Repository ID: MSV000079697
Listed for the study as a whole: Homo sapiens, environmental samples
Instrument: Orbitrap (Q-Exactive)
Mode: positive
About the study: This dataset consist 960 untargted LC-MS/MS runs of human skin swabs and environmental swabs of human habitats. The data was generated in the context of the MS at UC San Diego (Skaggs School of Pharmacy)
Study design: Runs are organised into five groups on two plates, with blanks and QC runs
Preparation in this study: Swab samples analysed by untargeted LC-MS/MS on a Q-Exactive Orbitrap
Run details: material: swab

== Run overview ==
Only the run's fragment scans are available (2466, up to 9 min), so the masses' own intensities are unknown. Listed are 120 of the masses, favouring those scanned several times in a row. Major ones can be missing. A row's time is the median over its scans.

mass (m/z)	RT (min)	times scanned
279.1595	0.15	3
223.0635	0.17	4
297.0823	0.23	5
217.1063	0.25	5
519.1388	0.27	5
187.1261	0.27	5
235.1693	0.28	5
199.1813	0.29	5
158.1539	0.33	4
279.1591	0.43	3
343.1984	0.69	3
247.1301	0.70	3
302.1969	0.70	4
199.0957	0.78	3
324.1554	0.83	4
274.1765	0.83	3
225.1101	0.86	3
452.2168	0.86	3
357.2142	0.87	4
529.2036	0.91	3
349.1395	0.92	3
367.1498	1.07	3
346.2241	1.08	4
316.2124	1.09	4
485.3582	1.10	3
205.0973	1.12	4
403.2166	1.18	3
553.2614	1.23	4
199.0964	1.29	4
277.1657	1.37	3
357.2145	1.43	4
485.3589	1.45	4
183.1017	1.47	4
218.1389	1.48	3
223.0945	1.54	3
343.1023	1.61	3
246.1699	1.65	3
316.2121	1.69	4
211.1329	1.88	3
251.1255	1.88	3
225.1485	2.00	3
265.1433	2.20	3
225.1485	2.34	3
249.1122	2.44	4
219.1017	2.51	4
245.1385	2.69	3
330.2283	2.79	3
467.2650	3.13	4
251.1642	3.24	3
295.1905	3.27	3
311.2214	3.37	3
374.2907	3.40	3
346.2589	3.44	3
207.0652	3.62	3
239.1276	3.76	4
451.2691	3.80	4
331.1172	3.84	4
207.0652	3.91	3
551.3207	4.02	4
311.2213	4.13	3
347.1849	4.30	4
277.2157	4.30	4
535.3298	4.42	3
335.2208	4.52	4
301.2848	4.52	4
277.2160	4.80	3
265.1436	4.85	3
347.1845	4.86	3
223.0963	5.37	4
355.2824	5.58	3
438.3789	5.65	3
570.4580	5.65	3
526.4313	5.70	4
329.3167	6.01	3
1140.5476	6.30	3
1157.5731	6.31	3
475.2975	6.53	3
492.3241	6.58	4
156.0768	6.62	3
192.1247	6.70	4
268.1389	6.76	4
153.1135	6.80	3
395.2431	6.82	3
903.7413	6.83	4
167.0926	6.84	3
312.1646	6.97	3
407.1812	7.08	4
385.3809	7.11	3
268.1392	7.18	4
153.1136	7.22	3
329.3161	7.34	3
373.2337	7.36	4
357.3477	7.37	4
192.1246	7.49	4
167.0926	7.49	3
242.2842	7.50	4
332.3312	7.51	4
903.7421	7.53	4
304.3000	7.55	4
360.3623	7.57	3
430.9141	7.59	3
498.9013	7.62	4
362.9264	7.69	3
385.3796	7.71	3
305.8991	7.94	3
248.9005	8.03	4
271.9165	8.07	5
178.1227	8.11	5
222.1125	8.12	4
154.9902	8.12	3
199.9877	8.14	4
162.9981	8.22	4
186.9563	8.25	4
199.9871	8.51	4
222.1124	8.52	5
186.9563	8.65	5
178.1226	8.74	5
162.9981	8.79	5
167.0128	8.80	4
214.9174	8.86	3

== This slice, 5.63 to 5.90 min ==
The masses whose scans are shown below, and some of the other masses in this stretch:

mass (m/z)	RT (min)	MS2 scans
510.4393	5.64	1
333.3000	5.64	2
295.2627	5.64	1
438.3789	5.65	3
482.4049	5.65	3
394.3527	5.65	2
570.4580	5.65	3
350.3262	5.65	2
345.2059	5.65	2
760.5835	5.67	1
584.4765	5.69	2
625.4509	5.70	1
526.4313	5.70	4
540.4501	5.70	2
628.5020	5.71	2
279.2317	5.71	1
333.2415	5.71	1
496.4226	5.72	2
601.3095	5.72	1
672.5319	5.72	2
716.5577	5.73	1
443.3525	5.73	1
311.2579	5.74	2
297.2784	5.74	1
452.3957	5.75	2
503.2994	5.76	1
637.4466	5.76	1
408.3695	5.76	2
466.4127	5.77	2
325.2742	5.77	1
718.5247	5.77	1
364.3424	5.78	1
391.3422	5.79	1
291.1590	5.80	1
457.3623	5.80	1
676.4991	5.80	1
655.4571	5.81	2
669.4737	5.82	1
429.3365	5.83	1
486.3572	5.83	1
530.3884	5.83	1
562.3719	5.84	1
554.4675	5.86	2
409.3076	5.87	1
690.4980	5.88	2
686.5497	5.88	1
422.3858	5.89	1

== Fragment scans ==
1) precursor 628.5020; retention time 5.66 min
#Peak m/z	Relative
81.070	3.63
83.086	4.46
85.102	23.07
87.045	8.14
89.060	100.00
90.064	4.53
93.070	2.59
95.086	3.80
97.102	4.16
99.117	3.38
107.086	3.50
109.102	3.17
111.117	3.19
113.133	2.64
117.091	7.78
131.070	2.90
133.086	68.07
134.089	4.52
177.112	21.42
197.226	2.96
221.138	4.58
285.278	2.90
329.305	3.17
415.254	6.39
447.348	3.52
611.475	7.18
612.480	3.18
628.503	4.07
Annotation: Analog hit: Polidocanol | CCCCCCCCCCCCOCCOCCOCCOCCOCCOCCOCCOCCOCCO | [M+NH4]+ | delta +28.0313 | +C2H4. Formula C32H66O10, [M+NH4]+. Likely change: C2H4 more (chain two carbons longer, or two methyls). The formula is firmer than the structure.
Assigned peaks:
m/z 628.503 C32H70NO10+ precursor
m/z 611.475 C32H67O10+
m/z 415.254 C18H39O10+
m/z 329.305 C20H41O3+
m/z 285.278 C18H37O2+
m/z 221.138 C10H21O5+
m/z 197.226 C14H29+
m/z 177.112 C8H17O4+
m/z 131.070 C6H11O3+
m/z 117.091 C6H13O2+
m/z 113.133 C8H17+
m/z 111.117 C8H15+
m/z 99.117 C7H15+
m/z 97.102 C7H13+
m/z 89.060 C4H9O2+
m/z 87.045 C4H7O2+
m/z 85.102 C6H13+
m/z 83.086 C6H11+

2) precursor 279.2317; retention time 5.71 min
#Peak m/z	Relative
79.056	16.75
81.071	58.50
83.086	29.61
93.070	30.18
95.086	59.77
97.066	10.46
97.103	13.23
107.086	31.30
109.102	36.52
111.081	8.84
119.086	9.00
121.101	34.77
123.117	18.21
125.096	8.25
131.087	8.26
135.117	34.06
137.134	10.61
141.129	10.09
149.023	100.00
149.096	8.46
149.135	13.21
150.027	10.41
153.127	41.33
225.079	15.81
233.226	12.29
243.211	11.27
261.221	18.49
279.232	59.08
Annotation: Ion formula C18H31O2+; adduct and structure open. Confidence 1.00. Likely class: Fatty Acyls.
Assigned peaks:
m/z 279.232 C18H31O2+ precursor
m/z 261.221 C18H29O+
m/z 243.211 C18H27+
m/z 233.226 C17H29+
m/z 153.127 C10H17O+
m/z 149.096 C10H13O+
m/z 135.117 C10H15+
m/z 123.117 C9H15+
m/z 119.086 C9H11+
m/z 111.081 C7H11O+
m/z 109.102 C8H13+
m/z 107.086 C8H11+
m/z 95.086 C7H11+
m/z 93.070 C7H9+
m/z 83.086 C6H11+
m/z 81.071 C6H9+

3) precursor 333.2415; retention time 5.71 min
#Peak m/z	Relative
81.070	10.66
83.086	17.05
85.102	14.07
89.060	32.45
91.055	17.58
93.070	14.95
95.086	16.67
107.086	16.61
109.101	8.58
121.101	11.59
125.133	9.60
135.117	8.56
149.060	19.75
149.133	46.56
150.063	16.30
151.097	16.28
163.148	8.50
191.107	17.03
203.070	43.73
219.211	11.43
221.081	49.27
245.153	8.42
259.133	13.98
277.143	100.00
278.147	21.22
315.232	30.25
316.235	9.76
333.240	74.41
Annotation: Neutral losses: H2O to 315.232. Low-mass fragments fit 163.148 C12H19+, 149.133 C11H17+, 135.117 C10H15+, 125.133 C9H17+, 109.101 C8H13+, 107.086 C8H11+, 95.086 C7H11+, 93.070 C7H9+, 91.055 C7H7+, 89.060 C4H9O2+, 85.102 C6H13+, 83.086 C6H11+, 81.070 C6H9+. Commonly read as 91.055 (benzyl or tropylium), 89.060 (polyethylene glycol unit), though other structures fit. Formula: undetermined. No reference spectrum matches.

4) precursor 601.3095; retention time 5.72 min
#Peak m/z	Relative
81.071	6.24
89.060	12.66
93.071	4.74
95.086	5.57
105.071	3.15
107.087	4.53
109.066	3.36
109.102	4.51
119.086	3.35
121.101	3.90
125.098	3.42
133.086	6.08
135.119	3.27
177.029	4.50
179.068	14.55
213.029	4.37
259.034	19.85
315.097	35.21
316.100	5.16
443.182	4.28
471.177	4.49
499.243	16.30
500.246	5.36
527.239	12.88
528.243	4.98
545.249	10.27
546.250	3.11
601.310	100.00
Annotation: Ion C28H51NaO10P+, likely [M+Na]+ of C28H51O10P; structure open. A better scan would help confirm this. Confidence 0.75.
Assigned peaks:
m/z 601.310 C28H51NaO10P+ precursor
m/z 545.249 C24H43NaO10P+
m/z 527.239 C24H41NaO9P+
m/z 499.243 C23H41NaO8P+
m/z 471.177 C20H33NaO9P+
m/z 443.182 C19H33NaO8P+
m/z 315.097 C12H21NaO6P+
m/z 259.034 C8H13NaO6P+
m/z 213.029 C7H11NaO4P+
m/z 179.068 C8H12NaO3+
m/z 177.029 C4H11NaO4P+
m/z 119.086 C9H11+
m/z 109.102 C8H13+
m/z 105.071 C8H9+
m/z 95.086 C7H11+
m/z 93.071 C7H9+
m/z 89.060 C4H9O2+

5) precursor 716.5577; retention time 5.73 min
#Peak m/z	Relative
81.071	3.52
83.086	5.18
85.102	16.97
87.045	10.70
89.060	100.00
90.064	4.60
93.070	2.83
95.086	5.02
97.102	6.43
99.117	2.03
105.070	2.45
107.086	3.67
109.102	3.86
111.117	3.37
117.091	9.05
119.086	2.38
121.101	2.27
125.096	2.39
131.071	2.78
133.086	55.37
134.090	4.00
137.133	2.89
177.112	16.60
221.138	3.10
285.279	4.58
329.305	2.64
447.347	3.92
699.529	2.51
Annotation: Low-mass fragments fit 117.091 C6H13O2+, 97.102 C7H13+, 95.086 C7H11+, 89.060 C4H9O2+, 87.045 C4H7O2+, 85.102 C6H13+, 83.086 C6H11+. Commonly read as 89.060 (polyethylene glycol unit), though other structures fit. Formula: undetermined. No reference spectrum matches.

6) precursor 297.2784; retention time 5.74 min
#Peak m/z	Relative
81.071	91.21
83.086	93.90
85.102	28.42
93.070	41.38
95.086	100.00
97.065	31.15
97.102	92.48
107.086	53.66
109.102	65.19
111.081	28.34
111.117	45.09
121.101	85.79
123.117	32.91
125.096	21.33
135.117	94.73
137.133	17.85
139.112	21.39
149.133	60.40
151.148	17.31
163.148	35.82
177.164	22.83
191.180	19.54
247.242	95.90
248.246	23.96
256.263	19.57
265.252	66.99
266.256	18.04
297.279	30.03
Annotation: Ion C19H37O2+, likely [M+H]+ of C19H36O2; structure open. Confidence 0.84.
Assigned peaks:
m/z 297.279 C19H37O2+ precursor
m/z 265.252 C18H33O+
m/z 247.242 C18H31+
m/z 163.148 C12H19+
m/z 151.148 C11H19+
m/z 149.133 C11H17+
m/z 139.112 C9H15O+
m/z 137.133 C10H17+
m/z 135.117 C10H15+
m/z 123.117 C9H15+
m/z 111.117 C8H15+
m/z 111.081 C7H11O+
m/z 109.102 C8H13+
m/z 107.086 C8H11+
m/z 97.102 C7H13+
m/z 97.065 C6H9O+
m/z 95.086 C7H11+
m/z 93.070 C7H9+
m/z 85.102 C6H13+
m/z 83.086 C6H11+
m/z 81.071 C6H9+

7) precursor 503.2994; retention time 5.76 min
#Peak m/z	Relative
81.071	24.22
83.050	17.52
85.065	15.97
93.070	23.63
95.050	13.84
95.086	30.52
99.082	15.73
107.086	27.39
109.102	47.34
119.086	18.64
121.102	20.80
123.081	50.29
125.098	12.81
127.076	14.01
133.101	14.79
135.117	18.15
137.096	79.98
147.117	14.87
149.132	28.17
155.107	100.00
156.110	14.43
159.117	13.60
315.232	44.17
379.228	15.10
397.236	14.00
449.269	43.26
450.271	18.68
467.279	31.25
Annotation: Neutral losses: 2 H2O to 467.279, 3 H2O to 449.269. Low-mass fragments fit 159.117 C12H15+, 155.107 C9H15O2+, 149.132 C11H17+, 147.117 C11H15+, 137.096 C9H13O+, 135.117 C10H15+, 127.076 C7H11O2+, 119.086 C9H11+, 109.102 C8H13+, 107.086 C8H11+, 95.086 C7H11+, 95.050 C6H7O+, 93.070 C7H9+, 85.065 C5H9O+, 83.050 C5H7O+, 81.071 C6H9+. Ranked ion formulas (unconfirmed): C29H43O7+ 0.45. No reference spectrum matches.

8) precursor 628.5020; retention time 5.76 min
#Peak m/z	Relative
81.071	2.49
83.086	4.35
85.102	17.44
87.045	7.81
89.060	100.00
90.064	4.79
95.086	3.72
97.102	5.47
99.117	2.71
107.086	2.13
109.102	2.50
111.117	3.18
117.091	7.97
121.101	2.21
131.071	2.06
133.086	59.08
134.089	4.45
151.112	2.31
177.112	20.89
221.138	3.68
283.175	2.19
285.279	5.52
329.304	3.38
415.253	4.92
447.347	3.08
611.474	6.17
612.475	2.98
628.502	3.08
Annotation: [M+NH4]+ of C32H66O10; a weak lead is CCCCCCCCCCCCCCOCCOCCOCCOCCOCCOCCOCCOCCOCCO or something close to it. Confidence 0.61.
Assigned peaks:
m/z 628.502 C32H70NO10+ precursor
m/z 611.474 C32H67O10+
m/z 415.253 C18H39O10+
m/z 285.279 C18H37O2+
m/z 177.112 C8H17O4+
m/z 117.091 C6H13O2+
m/z 97.102 C7H13+
m/z 89.060 C4H9O2+
m/z 87.045 C4H7O2+
m/z 85.102 C6H13+
m/z 83.086 C6H11+

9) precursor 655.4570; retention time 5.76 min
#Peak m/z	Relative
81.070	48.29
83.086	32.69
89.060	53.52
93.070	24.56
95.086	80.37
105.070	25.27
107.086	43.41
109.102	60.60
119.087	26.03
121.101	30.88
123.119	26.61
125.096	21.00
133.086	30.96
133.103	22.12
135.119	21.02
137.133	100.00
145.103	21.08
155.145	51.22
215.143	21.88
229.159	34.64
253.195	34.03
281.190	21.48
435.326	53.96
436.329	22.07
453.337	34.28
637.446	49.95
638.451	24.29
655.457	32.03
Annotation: Best ion formula, uncertain: C40H63O7+. Confidence 0.79.
Assigned peaks:
m/z 655.457 C40H63O7+ precursor
m/z 637.446 C40H61O6+
m/z 453.337 C30H45O3+
m/z 435.326 C30H43O2+
m/z 281.190 C20H25O+
m/z 253.195 C19H25+
m/z 229.159 C16H21O+
m/z 215.143 C15H19O+
m/z 137.133 C10H17+
m/z 109.102 C8H13+
m/z 107.086 C8H11+
m/z 105.070 C8H9+
m/z 95.086 C7H11+
m/z 93.070 C7H9+
m/z 83.086 C6H11+
m/z 81.070 C6H9+

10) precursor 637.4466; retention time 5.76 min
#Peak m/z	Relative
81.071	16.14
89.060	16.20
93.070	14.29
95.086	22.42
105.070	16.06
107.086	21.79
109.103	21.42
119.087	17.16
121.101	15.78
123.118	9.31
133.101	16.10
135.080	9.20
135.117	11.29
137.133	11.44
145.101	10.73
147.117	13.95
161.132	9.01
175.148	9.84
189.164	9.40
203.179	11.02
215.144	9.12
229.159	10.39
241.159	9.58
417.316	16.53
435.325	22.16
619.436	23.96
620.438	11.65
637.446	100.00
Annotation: Best ion formula, uncertain: C40H61O6+. Confidence 0.56.
Assigned peaks:
m/z 637.446 C40H61O6+ precursor
m/z 619.436 C40H59O5+
m/z 435.325 C30H43O2+
m/z 417.316 C30H41O+
m/z 241.159 C17H21O+
m/z 229.159 C16H21O+
m/z 215.144 C15H19O+
m/z 203.179 C15H23+
m/z 189.164 C14H21+
m/z 175.148 C13H19+
m/z 161.132 C12H17+
m/z 147.117 C11H15+
m/z 145.101 C11H13+
m/z 137.133 C10H17+
m/z 135.117 C10H15+
m/z 107.086 C8H11+
m/z 105.070 C8H9+
m/z 95.086 C7H11+
m/z 93.070 C7H9+
m/z 81.071 C6H9+

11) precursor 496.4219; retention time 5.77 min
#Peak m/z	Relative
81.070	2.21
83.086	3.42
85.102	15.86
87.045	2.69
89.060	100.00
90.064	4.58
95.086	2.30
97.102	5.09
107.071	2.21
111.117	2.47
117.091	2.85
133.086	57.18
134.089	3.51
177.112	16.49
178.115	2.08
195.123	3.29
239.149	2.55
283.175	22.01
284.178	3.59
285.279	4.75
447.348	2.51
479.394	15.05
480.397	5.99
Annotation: Ion C26H58NO7+, likely [M+NH4]+ of C26H54O7; structure open. A better scan would help confirm this. Confidence 0.83.
Possible structures for C26H54O7 [M+NH4]+ (probability):
3,6,9,12,15,18-Hexaoxadotriacontan-1-ol, CCCCCCCCCCCCCCOCCOCCOCCOCCOCCOCCO (28%)
CCCCCCCCCCCCC(C)OCCOCCOCCOCCOCCOCCO (in silico) (5%)
not listed (67%)
Assigned peaks:
m/z 479.394 C26H55O7+
m/z 283.175 C12H27O7+
m/z 97.102 C7H13+
m/z 85.102 C6H13+

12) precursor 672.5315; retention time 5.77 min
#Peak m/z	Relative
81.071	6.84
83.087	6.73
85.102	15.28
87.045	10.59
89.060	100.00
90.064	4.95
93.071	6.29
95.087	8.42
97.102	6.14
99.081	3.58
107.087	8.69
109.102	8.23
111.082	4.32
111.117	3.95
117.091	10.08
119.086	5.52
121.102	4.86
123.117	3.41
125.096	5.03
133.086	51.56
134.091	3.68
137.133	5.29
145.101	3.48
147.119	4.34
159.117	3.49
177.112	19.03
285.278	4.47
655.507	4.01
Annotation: Low-mass fragments fit 137.133 C10H17+, 119.086 C9H11+, 117.091 C6H13O2+, 109.102 C8H13+, 97.102 C7H13+, 89.060 C4H9O2+, 87.045 C4H7O2+, 85.102 C6H13+. Commonly read as 89.060 (polyethylene glycol unit), though other structures fit. Formula: undetermined. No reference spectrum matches.

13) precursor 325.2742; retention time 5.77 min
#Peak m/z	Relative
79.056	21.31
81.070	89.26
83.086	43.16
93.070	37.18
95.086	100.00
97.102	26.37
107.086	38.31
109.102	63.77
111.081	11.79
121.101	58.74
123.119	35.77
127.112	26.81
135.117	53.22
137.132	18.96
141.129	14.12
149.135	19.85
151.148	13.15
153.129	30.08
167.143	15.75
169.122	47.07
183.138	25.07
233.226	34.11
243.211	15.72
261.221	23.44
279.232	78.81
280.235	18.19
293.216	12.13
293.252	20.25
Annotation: Ion C20H37O3+, likely [M+H]+ of C20H36O3; structure open. Confidence 0.86.
Assigned peaks:
m/z 279.232 C18H31O2+
m/z 261.221 C18H29O+
m/z 243.211 C18H27+
m/z 233.226 C17H29+
m/z 183.138 C11H19O2+
m/z 169.122 C10H17O2+
m/z 167.143 C11H19O+
m/z 151.148 C11H19+
m/z 137.132 C10H17+
m/z 135.117 C10H15+
m/z 127.112 C8H15O+
m/z 111.081 C7H11O+
m/z 109.102 C8H13+
m/z 107.086 C8H11+
m/z 97.102 C7H13+
m/z 95.086 C7H11+
m/z 93.070 C7H9+
m/z 83.086 C6H11+
m/z 81.070 C6H9+

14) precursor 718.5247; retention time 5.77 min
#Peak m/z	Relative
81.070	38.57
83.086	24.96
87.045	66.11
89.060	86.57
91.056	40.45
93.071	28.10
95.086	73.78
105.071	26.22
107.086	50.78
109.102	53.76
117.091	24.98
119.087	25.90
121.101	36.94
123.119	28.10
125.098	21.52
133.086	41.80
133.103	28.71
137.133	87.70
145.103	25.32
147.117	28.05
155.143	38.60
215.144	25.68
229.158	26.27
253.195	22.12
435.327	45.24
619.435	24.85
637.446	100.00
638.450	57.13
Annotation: Best ion formula, uncertain: C42H72NO8+. Confidence 0.56.
Assigned peaks:
m/z 637.446 C40H61O6+
m/z 619.435 C40H59O5+
m/z 253.195 C19H25+
m/z 229.158 C16H21O+
m/z 215.144 C15H19O+
m/z 155.143 C10H19O+
m/z 147.117 C11H15+
m/z 137.133 C10H17+
m/z 117.091 C6H13O2+
m/z 109.102 C8H13+
m/z 107.086 C8H11+
m/z 95.086 C7H11+
m/z 87.045 C4H7O2+
m/z 83.086 C6H11+
m/z 81.070 C6H9+

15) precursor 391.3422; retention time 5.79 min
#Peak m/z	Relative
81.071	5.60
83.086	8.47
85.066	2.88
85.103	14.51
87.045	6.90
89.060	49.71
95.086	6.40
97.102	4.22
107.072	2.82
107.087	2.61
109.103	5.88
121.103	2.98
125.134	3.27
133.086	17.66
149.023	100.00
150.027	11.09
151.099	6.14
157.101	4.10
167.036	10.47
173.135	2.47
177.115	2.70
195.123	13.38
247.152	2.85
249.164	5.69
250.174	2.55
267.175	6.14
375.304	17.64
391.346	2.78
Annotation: Ion formula C22H47O5+; adduct and structure open.

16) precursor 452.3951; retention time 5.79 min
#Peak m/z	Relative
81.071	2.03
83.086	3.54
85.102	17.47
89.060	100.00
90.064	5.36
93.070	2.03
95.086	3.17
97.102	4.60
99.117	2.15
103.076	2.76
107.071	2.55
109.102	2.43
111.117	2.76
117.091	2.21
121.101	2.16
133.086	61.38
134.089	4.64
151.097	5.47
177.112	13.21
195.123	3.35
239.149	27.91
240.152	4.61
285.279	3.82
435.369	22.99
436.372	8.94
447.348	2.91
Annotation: [M+NH4]+ of C24H50O6; a weak lead is CCCCCCCCCCCCCCOCCOCCOCCOCCOCCO or something close to it. Confidence 0.54.
Assigned peaks:
m/z 435.369 C24H51O6+
m/z 239.149 C10H23O6+
m/z 151.097 C6H15O4+
m/z 97.102 C7H13+
m/z 85.102 C6H13+

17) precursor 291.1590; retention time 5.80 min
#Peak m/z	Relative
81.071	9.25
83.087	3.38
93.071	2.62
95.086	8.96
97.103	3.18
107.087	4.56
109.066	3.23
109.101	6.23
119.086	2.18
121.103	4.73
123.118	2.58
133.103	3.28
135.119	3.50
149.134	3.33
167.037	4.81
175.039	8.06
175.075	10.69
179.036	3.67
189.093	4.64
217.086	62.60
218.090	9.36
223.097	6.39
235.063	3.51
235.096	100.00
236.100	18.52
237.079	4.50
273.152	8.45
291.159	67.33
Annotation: Ion C17H23O4+, likely [M+H]+ of C17H22O4; structure open. Confidence 0.89.
Assigned peaks:
m/z 291.159 C17H23O4+ precursor
m/z 235.096 C13H15O4+
m/z 223.097 C12H15O4+
m/z 217.086 C13H13O3+
m/z 175.075 C11H11O2+
m/z 175.039 C10H7O3+
m/z 109.101 C8H13+
m/z 95.086 C7H11+
m/z 81.071 C6H9+

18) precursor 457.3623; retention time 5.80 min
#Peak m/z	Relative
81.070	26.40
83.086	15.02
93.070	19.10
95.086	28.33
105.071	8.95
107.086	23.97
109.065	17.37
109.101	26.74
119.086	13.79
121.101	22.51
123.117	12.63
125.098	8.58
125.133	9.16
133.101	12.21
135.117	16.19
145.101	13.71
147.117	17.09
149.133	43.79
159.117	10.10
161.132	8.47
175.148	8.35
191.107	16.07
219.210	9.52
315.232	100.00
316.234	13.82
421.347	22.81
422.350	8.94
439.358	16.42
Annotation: Low-mass fragments fit 161.132 C12H17+, 159.117 C12H15+, 149.133 C11H17+, 147.117 C11H15+, 145.101 C11H13+, 135.117 C10H15+, 125.133 C9H17+, 123.117 C9H15+, 119.086 C9H11+, 109.101 C8H13+, 109.065 C7H9O+, 107.086 C8H11+, 95.086 C7H11+, 93.070 C7H9+, 83.086 C6H11+, 81.070 C6H9+. Formula: undetermined. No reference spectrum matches. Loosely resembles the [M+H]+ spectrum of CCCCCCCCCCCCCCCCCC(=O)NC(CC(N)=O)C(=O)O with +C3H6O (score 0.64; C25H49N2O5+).

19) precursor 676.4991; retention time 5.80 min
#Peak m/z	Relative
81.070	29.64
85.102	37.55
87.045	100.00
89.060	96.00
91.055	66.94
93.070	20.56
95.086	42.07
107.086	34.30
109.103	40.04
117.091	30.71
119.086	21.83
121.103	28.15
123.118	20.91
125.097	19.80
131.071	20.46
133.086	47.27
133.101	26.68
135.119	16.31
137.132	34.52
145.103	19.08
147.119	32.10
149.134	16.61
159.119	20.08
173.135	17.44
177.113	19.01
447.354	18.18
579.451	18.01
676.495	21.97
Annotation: [M+NH4]+ of C36H66O10; a weak lead is CCCCCCCCCCCCc1ccc(OCCOCCOCCOCCOCCOCCOCCOCCOCCO)cc1 or something close to it. A better scan would help confirm this. Confidence 0.51.
Possible structures for C36H66O10 [M+NH4]+ (probability):
CCCCCCCCCCCCc1ccc(OCCOCCOCCOCCOCCOCCOCCOCCOCCO)cc1 (25%)
not listed (75%)
Assigned peaks:
m/z 676.495 C36H70NO10+ precursor
m/z 579.451 C34H61NO6+•
m/z 137.132 C10H17+
m/z 131.071 C6H11O3+
m/z 119.086 C9H11+
m/z 117.091 C6H13O2+
m/z 107.086 C8H11+
m/z 95.086 C7H11+
m/z 93.070 C7H9+
m/z 91.055 C7H7+
m/z 87.045 C4H7O2+
m/z 85.102 C6H13+
m/z 81.070 C6H9+

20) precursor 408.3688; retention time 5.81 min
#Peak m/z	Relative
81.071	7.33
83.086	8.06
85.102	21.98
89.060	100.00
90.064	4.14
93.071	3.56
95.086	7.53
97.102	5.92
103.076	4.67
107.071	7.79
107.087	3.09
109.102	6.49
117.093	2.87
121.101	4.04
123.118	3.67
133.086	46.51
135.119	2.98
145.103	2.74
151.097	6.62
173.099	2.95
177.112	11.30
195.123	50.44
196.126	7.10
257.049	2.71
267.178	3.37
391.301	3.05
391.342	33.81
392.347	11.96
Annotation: [M+NH4]+ of C22H46O5; a weak lead is 2-[2-[2-(2-tetradecoxyethoxy)ethoxy]ethoxy]ethanol, CCCCCCCCCCCCCCOCCOCCOCCOCCO or something close to it. Confidence 0.68.
Assigned peaks:
m/z 391.342 C22H47O5+
m/z 195.123 C8H19O5+
m/z 151.097 C6H15O4+
m/z 109.102 C8H13+
m/z 107.071 C4H11O3+
m/z 103.076 C5H11O2+
m/z 97.102 C7H13+
m/z 95.086 C7H11+
m/z 85.102 C6H13+
m/z 83.086 C6H11+
m/z 81.071 C6H9+

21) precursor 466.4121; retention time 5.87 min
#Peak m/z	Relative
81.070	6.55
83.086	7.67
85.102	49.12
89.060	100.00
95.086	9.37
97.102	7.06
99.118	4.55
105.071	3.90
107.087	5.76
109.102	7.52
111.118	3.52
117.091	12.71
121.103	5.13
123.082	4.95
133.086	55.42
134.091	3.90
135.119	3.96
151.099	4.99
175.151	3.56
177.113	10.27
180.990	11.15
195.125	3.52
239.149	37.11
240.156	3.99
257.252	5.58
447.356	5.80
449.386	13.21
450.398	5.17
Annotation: [M+NH4]+ of C25H52O6; a weak lead is CCCCCCCCCCCCCCCOCCOCCOCCOCCOCCO or something close to it. Confidence 0.51.
Assigned peaks:
m/z 449.386 C25H53O6+
m/z 239.149 C10H23O6+
m/z 117.091 C6H13O2+
m/z 109.102 C8H13+
m/z 97.102 C7H13+
m/z 95.086 C7H11+
m/z 85.102 C6H13+
m/z 83.086 C6H11+
m/z 81.070 C6H9+

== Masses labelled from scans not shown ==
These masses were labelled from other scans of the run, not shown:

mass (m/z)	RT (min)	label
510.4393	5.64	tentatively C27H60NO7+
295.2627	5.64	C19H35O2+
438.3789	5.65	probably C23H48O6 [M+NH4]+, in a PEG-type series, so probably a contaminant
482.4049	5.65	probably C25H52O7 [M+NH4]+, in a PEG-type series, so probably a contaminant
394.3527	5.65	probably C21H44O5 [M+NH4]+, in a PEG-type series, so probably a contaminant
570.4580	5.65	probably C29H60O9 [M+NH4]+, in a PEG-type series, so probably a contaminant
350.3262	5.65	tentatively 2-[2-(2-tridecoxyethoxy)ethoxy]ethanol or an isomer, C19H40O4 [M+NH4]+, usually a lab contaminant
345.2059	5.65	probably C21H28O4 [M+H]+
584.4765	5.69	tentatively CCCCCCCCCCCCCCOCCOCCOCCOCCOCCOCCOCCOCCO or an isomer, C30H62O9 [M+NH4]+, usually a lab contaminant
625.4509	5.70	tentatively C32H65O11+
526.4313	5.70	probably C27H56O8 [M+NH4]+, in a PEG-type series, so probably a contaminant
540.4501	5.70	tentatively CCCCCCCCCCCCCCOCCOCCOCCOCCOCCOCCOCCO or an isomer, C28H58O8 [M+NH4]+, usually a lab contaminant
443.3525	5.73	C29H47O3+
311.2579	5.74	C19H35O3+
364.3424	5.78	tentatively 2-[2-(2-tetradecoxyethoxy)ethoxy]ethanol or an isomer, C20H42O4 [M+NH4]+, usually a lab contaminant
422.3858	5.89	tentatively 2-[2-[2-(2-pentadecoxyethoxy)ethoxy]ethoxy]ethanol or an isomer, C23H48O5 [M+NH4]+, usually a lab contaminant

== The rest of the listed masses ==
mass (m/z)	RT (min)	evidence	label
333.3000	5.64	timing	probably [M+H]+ of the molecule that gives 350.3262 (tentatively 2-[2-(2-tridecoxyethoxy)ethoxy]ethanol or an isomer), usually a lab contaminant
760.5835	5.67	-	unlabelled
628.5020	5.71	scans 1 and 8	tentatively CCCCCCCCCCCCCCOCCOCCOCCOCCOCCOCCOCCOCCOCCO or an isomer, C32H66O10 [M+NH4]+, usually a lab contaminant
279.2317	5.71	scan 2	C18H31O2+
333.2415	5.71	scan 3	unlabelled
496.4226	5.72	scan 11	probably C26H54O7 [M+NH4]+, in a PEG-type series, so probably a contaminant
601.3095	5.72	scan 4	probably C28H51O10P [M+Na]+
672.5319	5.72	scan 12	unlabelled
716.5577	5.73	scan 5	unlabelled
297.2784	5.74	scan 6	probably C19H36O2 [M+H]+
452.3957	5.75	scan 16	tentatively CCCCCCCCCCCCCCOCCOCCOCCOCCOCCO or an isomer, C24H50O6 [M+NH4]+, usually a lab contaminant
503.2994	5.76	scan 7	unlabelled
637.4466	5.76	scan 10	tentatively C40H61O6+
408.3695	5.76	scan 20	tentatively 2-[2-[2-(2-tetradecoxyethoxy)ethoxy]ethoxy]ethanol or an isomer, C22H46O5 [M+NH4]+, usually a lab contaminant
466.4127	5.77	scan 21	tentatively CCCCCCCCCCCCCCCOCCOCCOCCOCCOCCO or an isomer, C25H52O6 [M+NH4]+, usually a lab contaminant
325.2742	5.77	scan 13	probably C20H36O3 [M+H]+
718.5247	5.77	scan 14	tentatively C42H72NO8+
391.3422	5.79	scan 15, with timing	probably [M+H]+ of the molecule that gives 408.3695 (C22H46O5), usually a lab contaminant
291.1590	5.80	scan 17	probably C17H22O4 [M+H]+
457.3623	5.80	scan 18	unlabelled
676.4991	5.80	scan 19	tentatively CCCCCCCCCCCCc1ccc(OCCOCCOCCOCCOCCOCCOCCOCCOCCO)cc1 or an isomer, C36H66O10 [M+NH4]+, usually a lab contaminant
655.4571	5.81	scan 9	tentatively C40H63O7+
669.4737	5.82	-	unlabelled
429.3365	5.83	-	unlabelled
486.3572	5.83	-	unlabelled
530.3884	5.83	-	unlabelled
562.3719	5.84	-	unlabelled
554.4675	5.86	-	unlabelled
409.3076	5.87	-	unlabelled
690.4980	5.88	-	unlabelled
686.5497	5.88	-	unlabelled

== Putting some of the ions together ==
- At 5.65 min, 2 masses probably come from one molecule, tentatively 2-[2-(2-tridecoxyethoxy)ethoxy]ethanol or an isomer (C19H40O4), usually a lab contaminant: 350.3262 [M+NH4]+ and 333.3000 [M+H]+.
- At 5.76 min, 2 masses probably come from one molecule, tentatively 2-[2-[2-(2-tetradecoxyethoxy)ethoxy]ethoxy]ethanol or an isomer (C22H46O5), usually a lab contaminant: 408.3695 [M+NH4]+ and 391.3422 [M+H]+.